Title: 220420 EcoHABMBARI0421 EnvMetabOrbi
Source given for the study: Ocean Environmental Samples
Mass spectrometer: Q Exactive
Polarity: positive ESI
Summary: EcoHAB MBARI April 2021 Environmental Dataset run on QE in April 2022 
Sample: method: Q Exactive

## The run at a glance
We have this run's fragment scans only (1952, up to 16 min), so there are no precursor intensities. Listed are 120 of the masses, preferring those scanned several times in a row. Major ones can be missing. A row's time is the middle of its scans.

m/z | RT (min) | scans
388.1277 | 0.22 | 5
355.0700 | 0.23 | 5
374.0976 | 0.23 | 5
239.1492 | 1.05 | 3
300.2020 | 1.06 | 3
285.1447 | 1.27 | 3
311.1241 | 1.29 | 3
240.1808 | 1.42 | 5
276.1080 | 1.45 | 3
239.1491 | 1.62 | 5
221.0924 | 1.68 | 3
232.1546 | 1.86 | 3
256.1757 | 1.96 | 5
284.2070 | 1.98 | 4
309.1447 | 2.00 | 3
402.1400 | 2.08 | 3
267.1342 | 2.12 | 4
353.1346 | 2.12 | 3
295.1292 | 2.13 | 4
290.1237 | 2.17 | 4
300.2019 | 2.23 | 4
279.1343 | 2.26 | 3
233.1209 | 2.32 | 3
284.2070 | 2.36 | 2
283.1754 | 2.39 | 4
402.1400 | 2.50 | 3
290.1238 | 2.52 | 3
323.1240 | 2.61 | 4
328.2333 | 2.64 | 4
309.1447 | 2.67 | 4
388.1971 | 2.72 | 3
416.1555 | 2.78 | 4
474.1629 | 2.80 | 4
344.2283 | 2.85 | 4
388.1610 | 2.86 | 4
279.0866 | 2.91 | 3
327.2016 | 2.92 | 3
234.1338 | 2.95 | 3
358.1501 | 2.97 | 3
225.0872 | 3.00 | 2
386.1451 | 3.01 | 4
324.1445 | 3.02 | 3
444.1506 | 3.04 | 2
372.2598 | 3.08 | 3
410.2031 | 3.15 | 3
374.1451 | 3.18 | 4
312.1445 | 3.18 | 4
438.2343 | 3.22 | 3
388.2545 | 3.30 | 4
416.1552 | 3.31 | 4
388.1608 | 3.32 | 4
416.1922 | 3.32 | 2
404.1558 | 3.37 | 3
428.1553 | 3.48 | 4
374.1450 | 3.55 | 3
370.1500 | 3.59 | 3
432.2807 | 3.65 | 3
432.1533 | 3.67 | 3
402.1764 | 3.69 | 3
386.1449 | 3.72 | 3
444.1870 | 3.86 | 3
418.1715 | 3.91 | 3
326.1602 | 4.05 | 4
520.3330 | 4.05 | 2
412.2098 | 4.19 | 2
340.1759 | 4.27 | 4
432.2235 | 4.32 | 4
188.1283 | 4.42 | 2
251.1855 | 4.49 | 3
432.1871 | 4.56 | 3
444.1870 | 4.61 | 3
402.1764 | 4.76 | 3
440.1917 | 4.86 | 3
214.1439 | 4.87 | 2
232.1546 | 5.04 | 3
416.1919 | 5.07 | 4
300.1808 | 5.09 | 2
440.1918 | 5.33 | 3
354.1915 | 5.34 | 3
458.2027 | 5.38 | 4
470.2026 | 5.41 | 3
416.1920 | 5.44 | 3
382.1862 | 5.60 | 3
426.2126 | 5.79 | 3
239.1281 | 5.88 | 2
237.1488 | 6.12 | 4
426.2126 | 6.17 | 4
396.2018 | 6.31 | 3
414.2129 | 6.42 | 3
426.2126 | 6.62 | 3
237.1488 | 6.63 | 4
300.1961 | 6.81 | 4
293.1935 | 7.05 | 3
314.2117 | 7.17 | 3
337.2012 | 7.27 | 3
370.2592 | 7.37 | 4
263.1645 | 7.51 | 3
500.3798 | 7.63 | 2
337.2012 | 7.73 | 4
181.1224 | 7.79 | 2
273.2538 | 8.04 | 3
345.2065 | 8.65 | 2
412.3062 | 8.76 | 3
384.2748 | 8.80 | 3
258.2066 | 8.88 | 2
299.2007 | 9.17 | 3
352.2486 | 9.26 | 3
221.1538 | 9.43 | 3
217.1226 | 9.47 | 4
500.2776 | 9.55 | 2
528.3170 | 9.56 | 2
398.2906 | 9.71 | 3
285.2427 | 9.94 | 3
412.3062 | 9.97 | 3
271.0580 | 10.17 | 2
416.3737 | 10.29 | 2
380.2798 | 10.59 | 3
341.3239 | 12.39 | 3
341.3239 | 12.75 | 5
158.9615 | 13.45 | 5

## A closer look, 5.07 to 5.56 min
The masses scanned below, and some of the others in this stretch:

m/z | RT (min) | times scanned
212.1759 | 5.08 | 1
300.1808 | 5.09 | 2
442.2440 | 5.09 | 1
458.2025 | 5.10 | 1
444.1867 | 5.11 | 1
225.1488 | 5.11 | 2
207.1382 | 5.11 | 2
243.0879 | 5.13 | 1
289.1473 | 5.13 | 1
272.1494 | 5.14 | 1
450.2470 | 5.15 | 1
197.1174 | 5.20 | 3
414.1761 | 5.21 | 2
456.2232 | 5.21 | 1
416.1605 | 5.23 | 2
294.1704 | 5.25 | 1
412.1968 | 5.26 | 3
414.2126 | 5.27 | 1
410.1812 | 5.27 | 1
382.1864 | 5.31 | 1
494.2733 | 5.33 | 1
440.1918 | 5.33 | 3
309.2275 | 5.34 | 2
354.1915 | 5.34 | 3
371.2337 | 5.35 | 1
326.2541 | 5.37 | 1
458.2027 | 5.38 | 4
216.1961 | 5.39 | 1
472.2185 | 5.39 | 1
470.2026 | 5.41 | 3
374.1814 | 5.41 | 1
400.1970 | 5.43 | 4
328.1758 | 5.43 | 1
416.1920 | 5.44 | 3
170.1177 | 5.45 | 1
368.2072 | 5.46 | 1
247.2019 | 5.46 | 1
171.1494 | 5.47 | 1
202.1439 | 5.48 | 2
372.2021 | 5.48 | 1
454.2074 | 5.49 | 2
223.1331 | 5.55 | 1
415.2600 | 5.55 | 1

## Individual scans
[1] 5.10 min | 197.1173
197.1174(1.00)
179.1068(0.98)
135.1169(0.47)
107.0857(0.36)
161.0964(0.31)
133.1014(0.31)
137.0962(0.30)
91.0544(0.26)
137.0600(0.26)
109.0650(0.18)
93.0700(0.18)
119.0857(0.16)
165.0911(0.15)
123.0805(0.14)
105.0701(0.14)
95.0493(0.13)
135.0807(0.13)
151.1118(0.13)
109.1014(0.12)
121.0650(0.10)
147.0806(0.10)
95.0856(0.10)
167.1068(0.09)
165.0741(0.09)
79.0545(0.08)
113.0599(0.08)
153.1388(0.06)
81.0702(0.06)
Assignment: [M+H]+ of C11H16O3; probably Loliolide, CC1(C)CC(O)CC2(C)OC(=O)C=C12 or a near isomer. Likely class: Benzofurans.
Possible structures for C11H16O3 [M+H]+ (probability):
- Loliolide, CC1(C)CC(O)CC2(C)OC(=O)C=C12 41%
- other 59%
Peak assignments:
- 197.1174 = C11H17O3+ precursor
- 179.1068 = C11H15O2+ (H2O lost)
- 167.1068 = C10H15O2+ (CH2O lost)
- 165.0911 = C10H13O2+ (CH4O lost)
- 161.0964 = C11H13O+ (2 H2O lost)
- 151.1118 = C10H15O+ (CH2O2 lost)
- 147.0806 = C10H11O+
- 137.0962 = C9H13O+ (C2H4O2 lost)
- 137.0600 = C8H9O2+ (C3H8O lost)
- 135.1169 = C10H15+ (CH2O3 lost)
- 135.0807 = C9H11O+ (C2H6O2 lost)
- 133.1014 = C10H13+ (CH2O2 + H2O lost)
- 123.0805 = C8H11O+ (C3H6O2 lost)
- 121.0650 = C8H9O+ (C3H8O2 lost)
- 119.0857 = C9H11+ (C2H6O3 lost)
- 113.0599 = C6H9O2+ (C5H8O lost)
- 109.1014 = C8H13+ (C3H4O3 lost)
- 109.0650 = C7H9O+ (C4H8O2 lost)
- 107.0857 = C8H11+ (C3H6O3 lost)
- 105.0701 = C8H9+ (C3H8O3 lost)
- 95.0856 = C7H11+
- 95.0493 = C6H7O+
- 93.0700 = C7H9+
- 91.0544 = C7H7+
- 81.0702 = C6H9+
- 79.0545 = C6H7+

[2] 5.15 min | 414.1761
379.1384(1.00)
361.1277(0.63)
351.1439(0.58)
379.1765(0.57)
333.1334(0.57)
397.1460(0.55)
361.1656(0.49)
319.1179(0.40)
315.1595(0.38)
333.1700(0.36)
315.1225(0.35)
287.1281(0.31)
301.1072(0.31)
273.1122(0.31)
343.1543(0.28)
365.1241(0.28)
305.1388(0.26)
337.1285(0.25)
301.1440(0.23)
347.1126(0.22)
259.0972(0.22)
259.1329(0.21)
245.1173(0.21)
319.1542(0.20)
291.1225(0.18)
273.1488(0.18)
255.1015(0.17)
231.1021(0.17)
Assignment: C19H28NO9+; most likely C19H24O9 as [M+NH4]+. No structure assigned.
Peak assignments:
- 379.1384 = C19H23O8+ (H2O + NH3 lost)
- 365.1241 = C18H21O8+
- 361.1277 = C19H21O7+ (2 H2O + NH3 lost)
- 351.1439 = C18H23O7+ (CH5NO2 lost)
- 347.1126 = C18H19O7+
- 337.1285 = C17H21O7+ (C2H7NO2 lost)
- 333.1334 = C18H21O6+
- 319.1542 = C18H23O5+ (CH5NO4 lost)
- 319.1179 = C17H19O6+
- 315.1225 = C18H19O5+
- 305.1388 = C17H21O5+
- 301.1440 = C18H21O4+
- 301.1072 = C17H17O5+
- 291.1225 = C16H19O5+
- 287.1281 = C17H19O4+
- 273.1488 = C17H21O3+
- 273.1122 = C16H17O4+
- 259.1329 = C16H19O3+
- 255.1015 = C16H15O3+
- 245.1173 = C15H17O3+
- 231.1021 = C14H15O3+

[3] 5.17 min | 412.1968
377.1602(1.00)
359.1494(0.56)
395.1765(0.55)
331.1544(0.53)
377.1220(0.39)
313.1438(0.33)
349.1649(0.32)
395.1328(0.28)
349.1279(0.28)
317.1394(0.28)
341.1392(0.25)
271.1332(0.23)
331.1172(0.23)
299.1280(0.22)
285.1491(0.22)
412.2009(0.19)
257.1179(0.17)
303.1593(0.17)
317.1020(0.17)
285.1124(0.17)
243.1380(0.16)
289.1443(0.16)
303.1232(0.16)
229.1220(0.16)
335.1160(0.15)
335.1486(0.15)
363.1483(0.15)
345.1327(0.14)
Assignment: C20H30NO8+; most likely C20H26O8 as [M+NH4]+. No structure assigned.
Peak assignments:
- 412.2009 = C20H30NO8+ precursor
- 377.1602 = C20H25O7+ (H2O + NH3 lost)
- 359.1494 = C20H23O6+ (2 H2O + NH3 lost)
- 349.1649 = C19H25O6+ (CH5NO2 lost)
- 349.1279 = C18H21O7+
- 341.1392 = C20H21O5+
- 335.1486 = C18H23O6+ (C2H7NO2 lost)
- 331.1544 = C19H23O5+
- 331.1172 = C18H19O6+
- 317.1394 = C18H21O5+
- 317.1020 = C17H17O6+
- 313.1438 = C19H21O4+
- 303.1593 = C18H23O4+
- 303.1232 = C17H19O5+
- 299.1280 = C18H19O4+
- 289.1443 = C17H21O4+
- 285.1491 = C18H21O3+
- 285.1124 = C17H17O4+
- 271.1332 = C17H19O3+
- 243.1380 = C16H19O2+
- 229.1220 = C15H17O2+

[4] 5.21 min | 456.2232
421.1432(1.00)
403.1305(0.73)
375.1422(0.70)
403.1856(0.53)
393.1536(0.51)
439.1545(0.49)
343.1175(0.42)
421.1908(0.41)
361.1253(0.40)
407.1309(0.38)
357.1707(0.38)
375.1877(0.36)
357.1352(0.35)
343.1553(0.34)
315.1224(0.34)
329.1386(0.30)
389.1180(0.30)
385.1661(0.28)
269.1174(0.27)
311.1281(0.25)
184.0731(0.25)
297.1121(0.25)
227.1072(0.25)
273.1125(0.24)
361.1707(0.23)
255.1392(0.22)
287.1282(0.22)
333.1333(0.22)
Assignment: C22H34NO9+; most likely C22H30O9 as [M+NH4]+. No structure assigned.

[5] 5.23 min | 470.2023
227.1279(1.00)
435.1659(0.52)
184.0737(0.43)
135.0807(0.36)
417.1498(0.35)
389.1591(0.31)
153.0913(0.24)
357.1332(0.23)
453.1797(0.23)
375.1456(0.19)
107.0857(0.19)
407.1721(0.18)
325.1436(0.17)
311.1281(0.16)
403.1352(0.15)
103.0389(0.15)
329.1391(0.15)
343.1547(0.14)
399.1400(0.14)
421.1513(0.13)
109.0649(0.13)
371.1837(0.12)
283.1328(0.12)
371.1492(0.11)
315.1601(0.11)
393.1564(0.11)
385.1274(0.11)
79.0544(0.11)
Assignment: Precursor loses H2O + NH3 to 435.1659. Formula candidates: C22H32NO10+ 0.80. If right, neutral C22H28O10, [M+NH4]+. Assuming C22H32NO10+: fragment formulas: 435.1659 C22H27O9+, 389.1591 C21H25O7+, 371.1492 C21H23O6+, 357.1332 C20H21O6+, 343.1547 C20H23O5+, 329.1391 C19H21O5+, 325.1436 C20H21O4+, 315.1601 C19H23O4+, 311.1281 C19H19O4+, 227.1279 C12H19O4+, 153.0913 C9H13O2+, 135.0807 C9H11O+, 109.0649 C7H9O+, 107.0857 C8H11+, 103.0389 C4H7O3+, 79.0544 C6H7+. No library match.

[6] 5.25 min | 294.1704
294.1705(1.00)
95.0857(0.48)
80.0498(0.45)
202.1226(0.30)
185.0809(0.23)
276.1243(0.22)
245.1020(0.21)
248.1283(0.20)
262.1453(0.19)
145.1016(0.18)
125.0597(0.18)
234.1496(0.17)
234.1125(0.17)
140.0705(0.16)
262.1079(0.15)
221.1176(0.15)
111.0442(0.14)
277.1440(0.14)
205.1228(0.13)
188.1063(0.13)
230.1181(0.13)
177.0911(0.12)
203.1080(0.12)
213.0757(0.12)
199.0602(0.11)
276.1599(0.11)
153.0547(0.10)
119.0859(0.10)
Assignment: Composition C16H24NO4+; not identified further.
Peak assignments:
- 294.1705 = C16H24NO4+ precursor
- 277.1440 = C16H21O4+ (NH3 lost)
- 276.1599 = C16H22NO3+ (H2O lost)
- 248.1283 = C14H18NO3+ (C2H6O lost)
- 234.1496 = C14H20NO2+ (C2H4O2 lost)
- 234.1125 = C13H16NO3+ (C3H8O lost)
- 230.1181 = C14H16NO2+
- 221.1176 = C13H17O3+ (C3H7NO lost)
- 205.1228 = C13H17O2+ (C3H7NO2 lost)
- 202.1226 = C13H16NO+ (C3H8O3 lost)
- 188.1063 = C12H14NO+
- 185.0809 = C9H13O4+
- 177.0911 = C11H13O2+
- 153.0547 = C8H9O3+
- 145.1016 = C11H13+
- 140.0705 = C7H10NO2+
- 125.0597 = C7H9O2+
- 119.0859 = C9H11+
- 111.0442 = C6H7O2+
- 95.0857 = C7H11+
- 80.0498 = C5H6N+

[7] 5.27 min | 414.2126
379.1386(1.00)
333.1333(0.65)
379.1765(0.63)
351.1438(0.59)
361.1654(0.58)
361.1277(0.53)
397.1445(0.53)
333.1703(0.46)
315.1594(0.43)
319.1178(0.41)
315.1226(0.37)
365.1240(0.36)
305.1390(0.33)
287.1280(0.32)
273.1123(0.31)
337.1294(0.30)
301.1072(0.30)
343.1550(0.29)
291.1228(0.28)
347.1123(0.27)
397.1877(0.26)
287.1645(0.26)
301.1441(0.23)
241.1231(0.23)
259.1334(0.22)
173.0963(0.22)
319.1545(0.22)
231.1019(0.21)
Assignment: C20H32NO8+; most likely C20H28O8 as [M+NH4]+. No structure assigned.
Peak assignments:
- 379.1765 = C20H27O7+ (H2O + NH3 lost)
- 361.1654 = C20H25O6+ (2 H2O + NH3 lost)
- 351.1438 = C18H23O7+
- 343.1550 = C20H23O5+
- 337.1294 = C17H21O7+
- 333.1703 = C19H25O5+
- 333.1333 = C18H21O6+
- 319.1545 = C18H23O5+
- 319.1178 = C17H19O6+
- 315.1594 = C19H23O4+
- 315.1226 = C18H19O5+
- 305.1390 = C17H21O5+
- 301.1441 = C18H21O4+
- 301.1072 = C17H17O5+
- 287.1645 = C18H23O3+
- 287.1280 = C17H19O4+
- 173.0963 = C12H13O+

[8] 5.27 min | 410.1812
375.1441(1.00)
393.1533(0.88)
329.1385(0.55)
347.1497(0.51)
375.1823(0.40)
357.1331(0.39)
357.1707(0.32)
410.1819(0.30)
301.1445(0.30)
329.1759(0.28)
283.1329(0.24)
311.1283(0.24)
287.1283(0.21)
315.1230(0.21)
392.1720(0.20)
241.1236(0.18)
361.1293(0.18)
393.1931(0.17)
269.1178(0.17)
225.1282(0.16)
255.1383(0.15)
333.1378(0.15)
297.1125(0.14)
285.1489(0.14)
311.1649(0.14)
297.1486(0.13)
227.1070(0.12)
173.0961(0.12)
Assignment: C20H28NO8+; most likely C20H24O8 as [M+NH4]+. No structure assigned.
Peak assignments:
- 410.1819 = C20H28NO8+ precursor
- 392.1720 = C20H26NO7+ (H2O lost)
- 375.1441 = C20H23O7+ (H2O + NH3 lost)
- 361.1293 = C19H21O7+
- 357.1331 = C20H21O6+ (2 H2O + NH3 lost)
- 347.1497 = C19H23O6+ (CH5NO2 lost)
- 329.1385 = C19H21O5+
- 315.1230 = C18H19O5+
- 311.1283 = C19H19O4+
- 301.1445 = C18H21O4+
- 297.1486 = C19H21O3+
- 297.1125 = C18H17O4+
- 287.1283 = C17H19O4+
- 285.1489 = C18H21O3+
- 283.1329 = C18H19O3+
- 269.1178 = C17H17O3+
- 255.1383 = C17H19O2+
- 241.1236 = C16H17O2+
- 227.1070 = C15H15O2+
- 225.1282 = C16H17O+
- 173.0961 = C12H13O+

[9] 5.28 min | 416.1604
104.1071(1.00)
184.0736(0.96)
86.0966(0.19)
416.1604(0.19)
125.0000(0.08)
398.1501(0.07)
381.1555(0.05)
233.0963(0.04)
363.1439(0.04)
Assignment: Small ions: 104.1071 C5H14NO+, 86.0966 C5H12N+. Formula: undetermined. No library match.

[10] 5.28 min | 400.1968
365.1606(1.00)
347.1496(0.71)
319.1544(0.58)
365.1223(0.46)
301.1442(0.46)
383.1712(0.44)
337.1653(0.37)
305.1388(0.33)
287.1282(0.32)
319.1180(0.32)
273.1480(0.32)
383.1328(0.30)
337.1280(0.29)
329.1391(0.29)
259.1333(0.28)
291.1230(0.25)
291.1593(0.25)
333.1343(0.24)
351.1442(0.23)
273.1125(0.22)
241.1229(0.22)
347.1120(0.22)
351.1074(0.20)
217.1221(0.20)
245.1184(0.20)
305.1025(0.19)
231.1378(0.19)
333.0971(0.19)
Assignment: C19H30NO8+; most likely C19H26O8 as [M+NH4]+. No structure assigned.
Peak assignments:
- 383.1712 = C19H27O8+ (NH3 lost)
- 365.1606 = C19H25O7+ (H2O + NH3 lost)
- 351.1442 = C18H23O7+
- 347.1496 = C19H23O6+ (2 H2O + NH3 lost)
- 337.1653 = C18H25O6+ (CH5NO2 lost)
- 337.1280 = C17H21O7+
- 333.1343 = C18H21O6+
- 329.1391 = C19H21O5+
- 319.1544 = C18H23O5+
- 319.1180 = C17H19O6+
- 305.1388 = C17H21O5+
- 305.1025 = C16H17O6+
- 301.1442 = C18H21O4+
- 291.1593 = C17H23O4+
- 291.1230 = C16H19O5+
- 287.1282 = C17H19O4+
- 273.1480 = C17H21O3+
- 273.1125 = C16H17O4+
- 259.1333 = C16H19O3+
- 241.1229 = C16H17O2+
- 231.1378 = C15H19O2+
- 217.1221 = C14H17O2+

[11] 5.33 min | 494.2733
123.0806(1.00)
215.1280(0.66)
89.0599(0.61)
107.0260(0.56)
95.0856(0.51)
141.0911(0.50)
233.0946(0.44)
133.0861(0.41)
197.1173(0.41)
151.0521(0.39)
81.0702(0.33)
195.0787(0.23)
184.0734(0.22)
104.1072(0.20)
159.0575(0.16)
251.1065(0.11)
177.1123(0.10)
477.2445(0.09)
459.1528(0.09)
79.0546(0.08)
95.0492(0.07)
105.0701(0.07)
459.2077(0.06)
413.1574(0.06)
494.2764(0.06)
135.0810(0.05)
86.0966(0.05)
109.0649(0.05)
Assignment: Composition C20H45ClNO10+; not identified further. This scan alone may not settle the call.
Peak assignments:
- 494.2764 = C20H45ClNO10+ precursor
- 233.0946 = C11H18ClO3+
- 215.1280 = C11H19O4+
- 197.1173 = C11H17O3+
- 195.0787 = C8H16ClO3+
- 177.1123 = C8H17O4+
- 159.0575 = C8H12ClO+
- 151.0521 = C6H12ClO2+
- 141.0911 = C8H13O2+
- 135.0810 = C9H11O+
- 133.0861 = C6H13O3+
- 123.0806 = C8H11O+
- 109.0649 = C7H9O+
- 107.0260 = C4H8ClO+
- 105.0701 = C8H9+
- 95.0856 = C7H11+
- 95.0492 = C6H7O+
- 89.0599 = C4H9O2+
- 81.0702 = C6H9+
- 79.0546 = C6H7+

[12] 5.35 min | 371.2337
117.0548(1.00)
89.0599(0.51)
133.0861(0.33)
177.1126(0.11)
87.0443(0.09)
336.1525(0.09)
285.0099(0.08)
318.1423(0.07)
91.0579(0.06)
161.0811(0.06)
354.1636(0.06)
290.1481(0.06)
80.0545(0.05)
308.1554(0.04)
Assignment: Small ions: 161.0811 C7H13O4+, 133.0861 C6H13O3+, 117.0548 C5H9O3+, 89.0599 C4H9O2+, 87.0443 C4H7O2+. Formula: undetermined. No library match.

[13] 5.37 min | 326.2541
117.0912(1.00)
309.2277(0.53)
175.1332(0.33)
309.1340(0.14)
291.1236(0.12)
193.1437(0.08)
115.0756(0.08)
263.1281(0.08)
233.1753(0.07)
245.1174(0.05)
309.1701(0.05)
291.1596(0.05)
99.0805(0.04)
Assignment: C15H36NO6+; most likely C15H32O6 as [M+NH4]+. No structure assigned.
Peak assignments:
- 309.2277 = C15H33O6+ (NH3 lost)
- 233.1753 = C12H25O4+
- 193.1437 = C9H21O4+
- 175.1332 = C9H19O3+
- 117.0912 = C6H13O2+
- 115.0756 = C6H11O2+
- 99.0805 = C6H11O+

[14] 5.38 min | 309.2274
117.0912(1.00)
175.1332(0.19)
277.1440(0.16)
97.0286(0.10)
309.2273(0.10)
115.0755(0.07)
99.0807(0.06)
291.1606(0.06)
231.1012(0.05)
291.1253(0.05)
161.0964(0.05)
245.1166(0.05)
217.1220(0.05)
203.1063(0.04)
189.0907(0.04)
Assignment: Comes out with scan 13, and the two masses fit one molecule, C15H32O6, as [M+NH4]+ there and [M+H]+ here. So this ion is probably C15H33O6+.
Peak assignments:
- 309.2273 = C15H33O6+ precursor
- 175.1332 = C9H19O3+
- 161.0964 = C11H13O+
- 117.0912 = C6H13O2+
- 115.0755 = C6H11O2+
- 99.0807 = C6H11O+
- 97.0286 = C5H5O2+

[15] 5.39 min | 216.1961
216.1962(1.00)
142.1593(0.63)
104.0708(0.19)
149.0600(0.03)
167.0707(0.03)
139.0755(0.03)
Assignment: C12H26NO2+; most likely C12H25NO2 as [M+H]+. No structure assigned. Likely class: Carboxylic acids and derivatives.
Peak assignments:
- 216.1962 = C12H26NO2+ precursor
- 142.1593 = C9H20N+ (C3H6O2 lost)
- 104.0708 = C4H10NO2+

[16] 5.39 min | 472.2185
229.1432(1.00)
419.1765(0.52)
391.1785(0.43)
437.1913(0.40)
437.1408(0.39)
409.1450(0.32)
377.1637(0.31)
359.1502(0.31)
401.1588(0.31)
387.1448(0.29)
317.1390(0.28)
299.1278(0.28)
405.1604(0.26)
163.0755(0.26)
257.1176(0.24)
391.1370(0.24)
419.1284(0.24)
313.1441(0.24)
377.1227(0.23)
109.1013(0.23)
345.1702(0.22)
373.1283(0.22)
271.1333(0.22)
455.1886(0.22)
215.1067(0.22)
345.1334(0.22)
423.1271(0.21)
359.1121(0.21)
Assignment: Composition C22H34NO10+; not identified further.
Peak assignments:
- 387.1448 = C21H23O7+
- 377.1227 = C19H21O8+
- 373.1283 = C20H21O7+
- 359.1502 = C20H23O6+
- 359.1121 = C19H19O7+
- 345.1702 = C20H25O5+
- 345.1334 = C19H21O6+
- 313.1441 = C19H21O4+
- 257.1176 = C16H17O3+
- 229.1432 = C12H21O4+
- 215.1067 = C14H15O2+
- 163.0755 = C10H11O2+
- 109.1013 = C8H13+

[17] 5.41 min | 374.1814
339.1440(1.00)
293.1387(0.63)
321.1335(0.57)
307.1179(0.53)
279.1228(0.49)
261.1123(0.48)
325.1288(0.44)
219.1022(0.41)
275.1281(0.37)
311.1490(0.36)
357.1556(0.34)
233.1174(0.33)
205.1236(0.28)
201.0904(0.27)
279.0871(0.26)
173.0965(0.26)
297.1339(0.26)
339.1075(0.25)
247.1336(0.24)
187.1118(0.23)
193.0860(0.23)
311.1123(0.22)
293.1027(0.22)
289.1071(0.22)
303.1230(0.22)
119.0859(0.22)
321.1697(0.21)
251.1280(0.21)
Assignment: C17H28NO8+; most likely C17H24O8 as [M+NH4]+. No structure assigned.
Peak assignments:
- 357.1556 = C17H25O8+ (NH3 lost)
- 339.1440 = C17H23O7+ (H2O + NH3 lost)
- 325.1288 = C16H21O7+
- 321.1335 = C17H21O6+ (2 H2O + NH3 lost)
- 311.1490 = C16H23O6+ (CH5NO2 lost)
- 311.1123 = C15H19O7+
- 307.1179 = C16H19O6+
- 303.1230 = C17H19O5+
- 297.1339 = C15H21O6+ (C2H7NO2 lost)
- 293.1387 = C16H21O5+
- 293.1027 = C15H17O6+
- 289.1071 = C16H17O5+
- 279.1228 = C15H19O5+
- 279.0871 = C14H15O6+
- 275.1281 = C16H19O4+
- 261.1123 = C15H17O4+
- 251.1280 = C14H19O4+
- 247.1336 = C15H19O3+
- 233.1174 = C14H17O3+
- 201.0904 = C13H13O2+
- 193.0860 = C11H13O3+
- 187.1118 = C13H15O+
- 173.0965 = C12H13O+
- 119.0859 = C9H11+

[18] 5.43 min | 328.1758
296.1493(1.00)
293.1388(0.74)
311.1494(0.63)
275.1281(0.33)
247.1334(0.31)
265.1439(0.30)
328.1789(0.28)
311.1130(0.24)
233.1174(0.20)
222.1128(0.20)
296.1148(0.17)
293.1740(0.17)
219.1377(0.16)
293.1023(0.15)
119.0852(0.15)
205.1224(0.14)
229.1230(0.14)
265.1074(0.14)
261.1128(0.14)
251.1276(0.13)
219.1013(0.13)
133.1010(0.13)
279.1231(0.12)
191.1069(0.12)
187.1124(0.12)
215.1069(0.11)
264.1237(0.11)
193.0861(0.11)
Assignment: Composition C16H26NO6+; not identified further.
Peak assignments:
- 328.1789 = C16H26NO6+ precursor
- 311.1494 = C16H23O6+ (NH3 lost)
- 296.1493 = C15H22NO5+ (CH4O lost)
- 293.1388 = C16H21O5+ (H2O + NH3 lost)
- 279.1231 = C15H19O5+
- 275.1281 = C16H19O4+ (2 H2O + NH3 lost)
- 265.1439 = C15H21O4+ (CH5NO2 lost)
- 265.1074 = C14H17O5+
- 264.1237 = C14H18NO4+
- 261.1128 = C15H17O4+
- 251.1276 = C14H19O4+ (C2H7NO2 lost)
- 247.1334 = C15H19O3+
- 233.1174 = C14H17O3+
- 229.1230 = C15H17O2+
- 222.1128 = C12H16NO3+
- 219.1377 = C14H19O2+
- 219.1013 = C13H15O3+
- 215.1069 = C14H15O2+
- 205.1224 = C13H17O2+
- 193.0861 = C11H13O3+
- 191.1069 = C12H15O2+
- 187.1124 = C13H15O+
- 133.1010 = C10H13+
- 119.0852 = C9H11+

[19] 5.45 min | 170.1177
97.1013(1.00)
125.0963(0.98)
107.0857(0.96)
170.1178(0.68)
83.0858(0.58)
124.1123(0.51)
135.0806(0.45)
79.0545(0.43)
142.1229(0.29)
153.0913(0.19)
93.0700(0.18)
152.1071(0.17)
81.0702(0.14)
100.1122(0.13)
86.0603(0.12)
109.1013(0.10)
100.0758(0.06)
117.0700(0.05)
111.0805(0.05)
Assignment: Composition C9H16NO2+; not identified further. May be an in-source fragment.
Peak assignments:
- 170.1178 = C9H16NO2+ precursor
- 153.0913 = C9H13O2+ (NH3 lost)
- 152.1071 = C9H14NO+ (H2O lost)
- 142.1229 = C8H16NO+ (CO lost)
- 135.0806 = C9H11O+ (H2O + NH3 lost)
- 125.0963 = C8H13O+ (CH3NO lost)
- 124.1123 = C8H14N+ (CH2O2 lost)
- 117.0700 = C9H9+ (2 H2O + NH3 lost)
- 111.0805 = C7H11O+ (C2H5NO lost)
- 109.1013 = C8H13+ (CH3NO2 lost)
- 107.0857 = C8H11+ (CH5NO2 lost)
- 100.1122 = C6H14N+ (C3H2O2 lost)
- 100.0758 = C5H10NO+ (C4H6O lost)
- 97.1013 = C7H13+ (C2H3NO2 lost)
- 93.0700 = C7H9+ (C2H7NO2 lost)
- 86.0603 = C4H8NO+ (C5H8O lost)
- 83.0858 = C6H11+ (C3H5NO2 lost)
- 81.0702 = C6H9+ (C3H7NO2 lost)
- 79.0545 = C6H7+ (C3H9NO2 lost)

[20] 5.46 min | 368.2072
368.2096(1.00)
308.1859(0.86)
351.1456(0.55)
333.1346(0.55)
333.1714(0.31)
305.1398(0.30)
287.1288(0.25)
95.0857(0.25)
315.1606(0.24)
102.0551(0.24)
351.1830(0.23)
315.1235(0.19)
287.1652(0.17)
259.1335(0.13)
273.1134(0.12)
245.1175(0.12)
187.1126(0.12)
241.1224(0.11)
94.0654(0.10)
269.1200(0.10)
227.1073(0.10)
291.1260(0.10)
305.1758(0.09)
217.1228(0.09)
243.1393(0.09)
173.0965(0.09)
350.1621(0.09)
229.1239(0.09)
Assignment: Precursor loses H2O + NH3 to 333.1714, C2H4O2 to 308.1859. Small ions: 102.0551 C4H8NO2+, 95.0857 C7H11+, 94.0654 C6H8N+. Formula: undetermined. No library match.

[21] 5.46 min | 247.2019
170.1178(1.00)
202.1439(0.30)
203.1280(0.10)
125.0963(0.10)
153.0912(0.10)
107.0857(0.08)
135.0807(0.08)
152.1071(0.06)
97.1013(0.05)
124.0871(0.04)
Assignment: Ion formula probably C12H27N2O3+.
Peak assignments:
- 202.1439 = C10H20NO3+ (C2H7N lost)
- 170.1178 = C9H16NO2+
- 152.1071 = C9H14NO+
- 135.0807 = C9H11O+
- 125.0963 = C8H13O+
- 107.0857 = C8H11+
- 97.1013 = C7H13+

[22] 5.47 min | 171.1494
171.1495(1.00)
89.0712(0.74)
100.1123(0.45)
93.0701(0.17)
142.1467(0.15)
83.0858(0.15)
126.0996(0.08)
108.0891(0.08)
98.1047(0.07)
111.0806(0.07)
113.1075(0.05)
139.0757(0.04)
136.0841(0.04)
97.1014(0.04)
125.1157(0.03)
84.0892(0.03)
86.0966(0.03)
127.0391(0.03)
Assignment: C9H19N2O+; most likely C9H18N2O as [M+H]+. No structure assigned.
Peak assignments:
- 171.1495 = C9H19N2O+ precursor
- 113.1075 = C6H13N2+ (C3H6O lost)
- 111.0806 = C7H11O+ (C2H8N2 lost)
- 100.1123 = C6H14N+ (C3H5NO lost)
- 97.1014 = C7H13+ (C2H6N2O lost)
- 93.0701 = C7H9+
- 89.0712 = C3H9N2O+ (C6H10 lost)
- 86.0966 = C5H12N+ (C4H7NO lost)
- 83.0858 = C6H11+ (C3H8N2O lost)

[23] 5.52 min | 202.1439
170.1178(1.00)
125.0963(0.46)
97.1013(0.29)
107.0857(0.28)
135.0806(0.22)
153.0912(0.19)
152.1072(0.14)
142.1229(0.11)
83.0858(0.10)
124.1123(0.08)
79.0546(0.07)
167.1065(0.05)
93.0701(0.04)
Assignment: Composition C10H20NO3+; not identified further. Likely class: Fatty Acyls.
Peak assignments:
- 170.1178 = C9H16NO2+ (CH4O lost)
- 167.1065 = C10H15O2+ (H2O + NH3 lost)
- 153.0912 = C9H13O2+
- 152.1072 = C9H14NO+
- 142.1229 = C8H16NO+ (C2H4O2 lost)
- 135.0806 = C9H11O+
- 125.0963 = C8H13O+ (C2H7NO2 lost)
- 124.1123 = C8H14N+ (C2H6O3 lost)
- 107.0857 = C8H11+
- 97.1013 = C7H13+
- 93.0701 = C7H9+
- 83.0858 = C6H11+
- 79.0546 = C6H7+

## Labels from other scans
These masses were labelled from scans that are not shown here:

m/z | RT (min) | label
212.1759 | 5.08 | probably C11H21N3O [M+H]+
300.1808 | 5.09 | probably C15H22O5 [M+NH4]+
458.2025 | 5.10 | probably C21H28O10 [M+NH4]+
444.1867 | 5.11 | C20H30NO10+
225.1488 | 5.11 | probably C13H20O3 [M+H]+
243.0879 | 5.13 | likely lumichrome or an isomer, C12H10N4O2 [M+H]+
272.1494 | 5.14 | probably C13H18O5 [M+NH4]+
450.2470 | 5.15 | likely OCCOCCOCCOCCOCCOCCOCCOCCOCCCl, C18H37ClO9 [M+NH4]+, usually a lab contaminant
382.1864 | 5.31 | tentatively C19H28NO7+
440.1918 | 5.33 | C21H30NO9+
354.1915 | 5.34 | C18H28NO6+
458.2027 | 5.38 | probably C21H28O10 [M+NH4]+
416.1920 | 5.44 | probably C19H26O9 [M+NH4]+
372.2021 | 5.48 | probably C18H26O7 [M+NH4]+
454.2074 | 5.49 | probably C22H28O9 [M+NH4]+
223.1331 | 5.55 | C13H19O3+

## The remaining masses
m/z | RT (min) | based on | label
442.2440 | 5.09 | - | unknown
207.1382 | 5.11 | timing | probably [M+H-H2O]+ of the molecule that gives 225.1488 (C13H20O3)
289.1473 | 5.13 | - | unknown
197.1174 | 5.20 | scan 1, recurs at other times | likely Loliolide or an isomer, C11H16O3 [M+H]+ (perhaps background, or a peak's tail)
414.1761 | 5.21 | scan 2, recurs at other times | probably C19H24O9 [M+NH4]+ (perhaps background, or a peak's tail)
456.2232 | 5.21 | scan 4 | probably C22H30O9 [M+NH4]+
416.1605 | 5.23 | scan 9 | unknown
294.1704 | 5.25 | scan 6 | C16H24NO4+
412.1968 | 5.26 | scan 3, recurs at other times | probably C20H26O8 [M+NH4]+ (perhaps background, or a peak's tail)
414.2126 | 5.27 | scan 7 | probably C20H28O8 [M+NH4]+
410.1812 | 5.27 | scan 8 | probably C20H24O8 [M+NH4]+
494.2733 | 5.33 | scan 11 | probably C20H45ClNO10+, in a PEG-type series, so probably a contaminant
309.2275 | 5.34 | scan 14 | probably C15H32O6 [M+H]+
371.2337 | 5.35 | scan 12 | unknown
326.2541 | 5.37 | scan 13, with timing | probably [M+NH4]+ of the molecule that gives 309.2275 (C15H32O6)
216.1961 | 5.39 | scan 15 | probably C12H25NO2 [M+H]+
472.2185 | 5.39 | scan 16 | C22H34NO10+
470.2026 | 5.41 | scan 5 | unknown
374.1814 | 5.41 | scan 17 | probably C17H24O8 [M+NH4]+
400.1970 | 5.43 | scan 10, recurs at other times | probably C19H26O8 [M+NH4]+ (perhaps background, or a peak's tail)
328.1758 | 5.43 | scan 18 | C16H26NO6+
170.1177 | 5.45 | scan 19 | C9H16NO2+
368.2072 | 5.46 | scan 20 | unknown
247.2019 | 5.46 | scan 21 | tentatively C12H27N2O3+
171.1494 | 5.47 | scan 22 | probably C9H18N2O [M+H]+
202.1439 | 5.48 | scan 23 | C10H20NO3+
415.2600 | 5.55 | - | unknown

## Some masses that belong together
- At 5.11 min, 2 masses probably come from one molecule, C13H20O3: 225.1488 [M+H]+ and 207.1382 [M+H-H2O]+.
- At 5.34 min, 2 masses probably come from one molecule, C15H32O6: 309.2275 [M+H]+ and 326.2541 [M+NH4]+.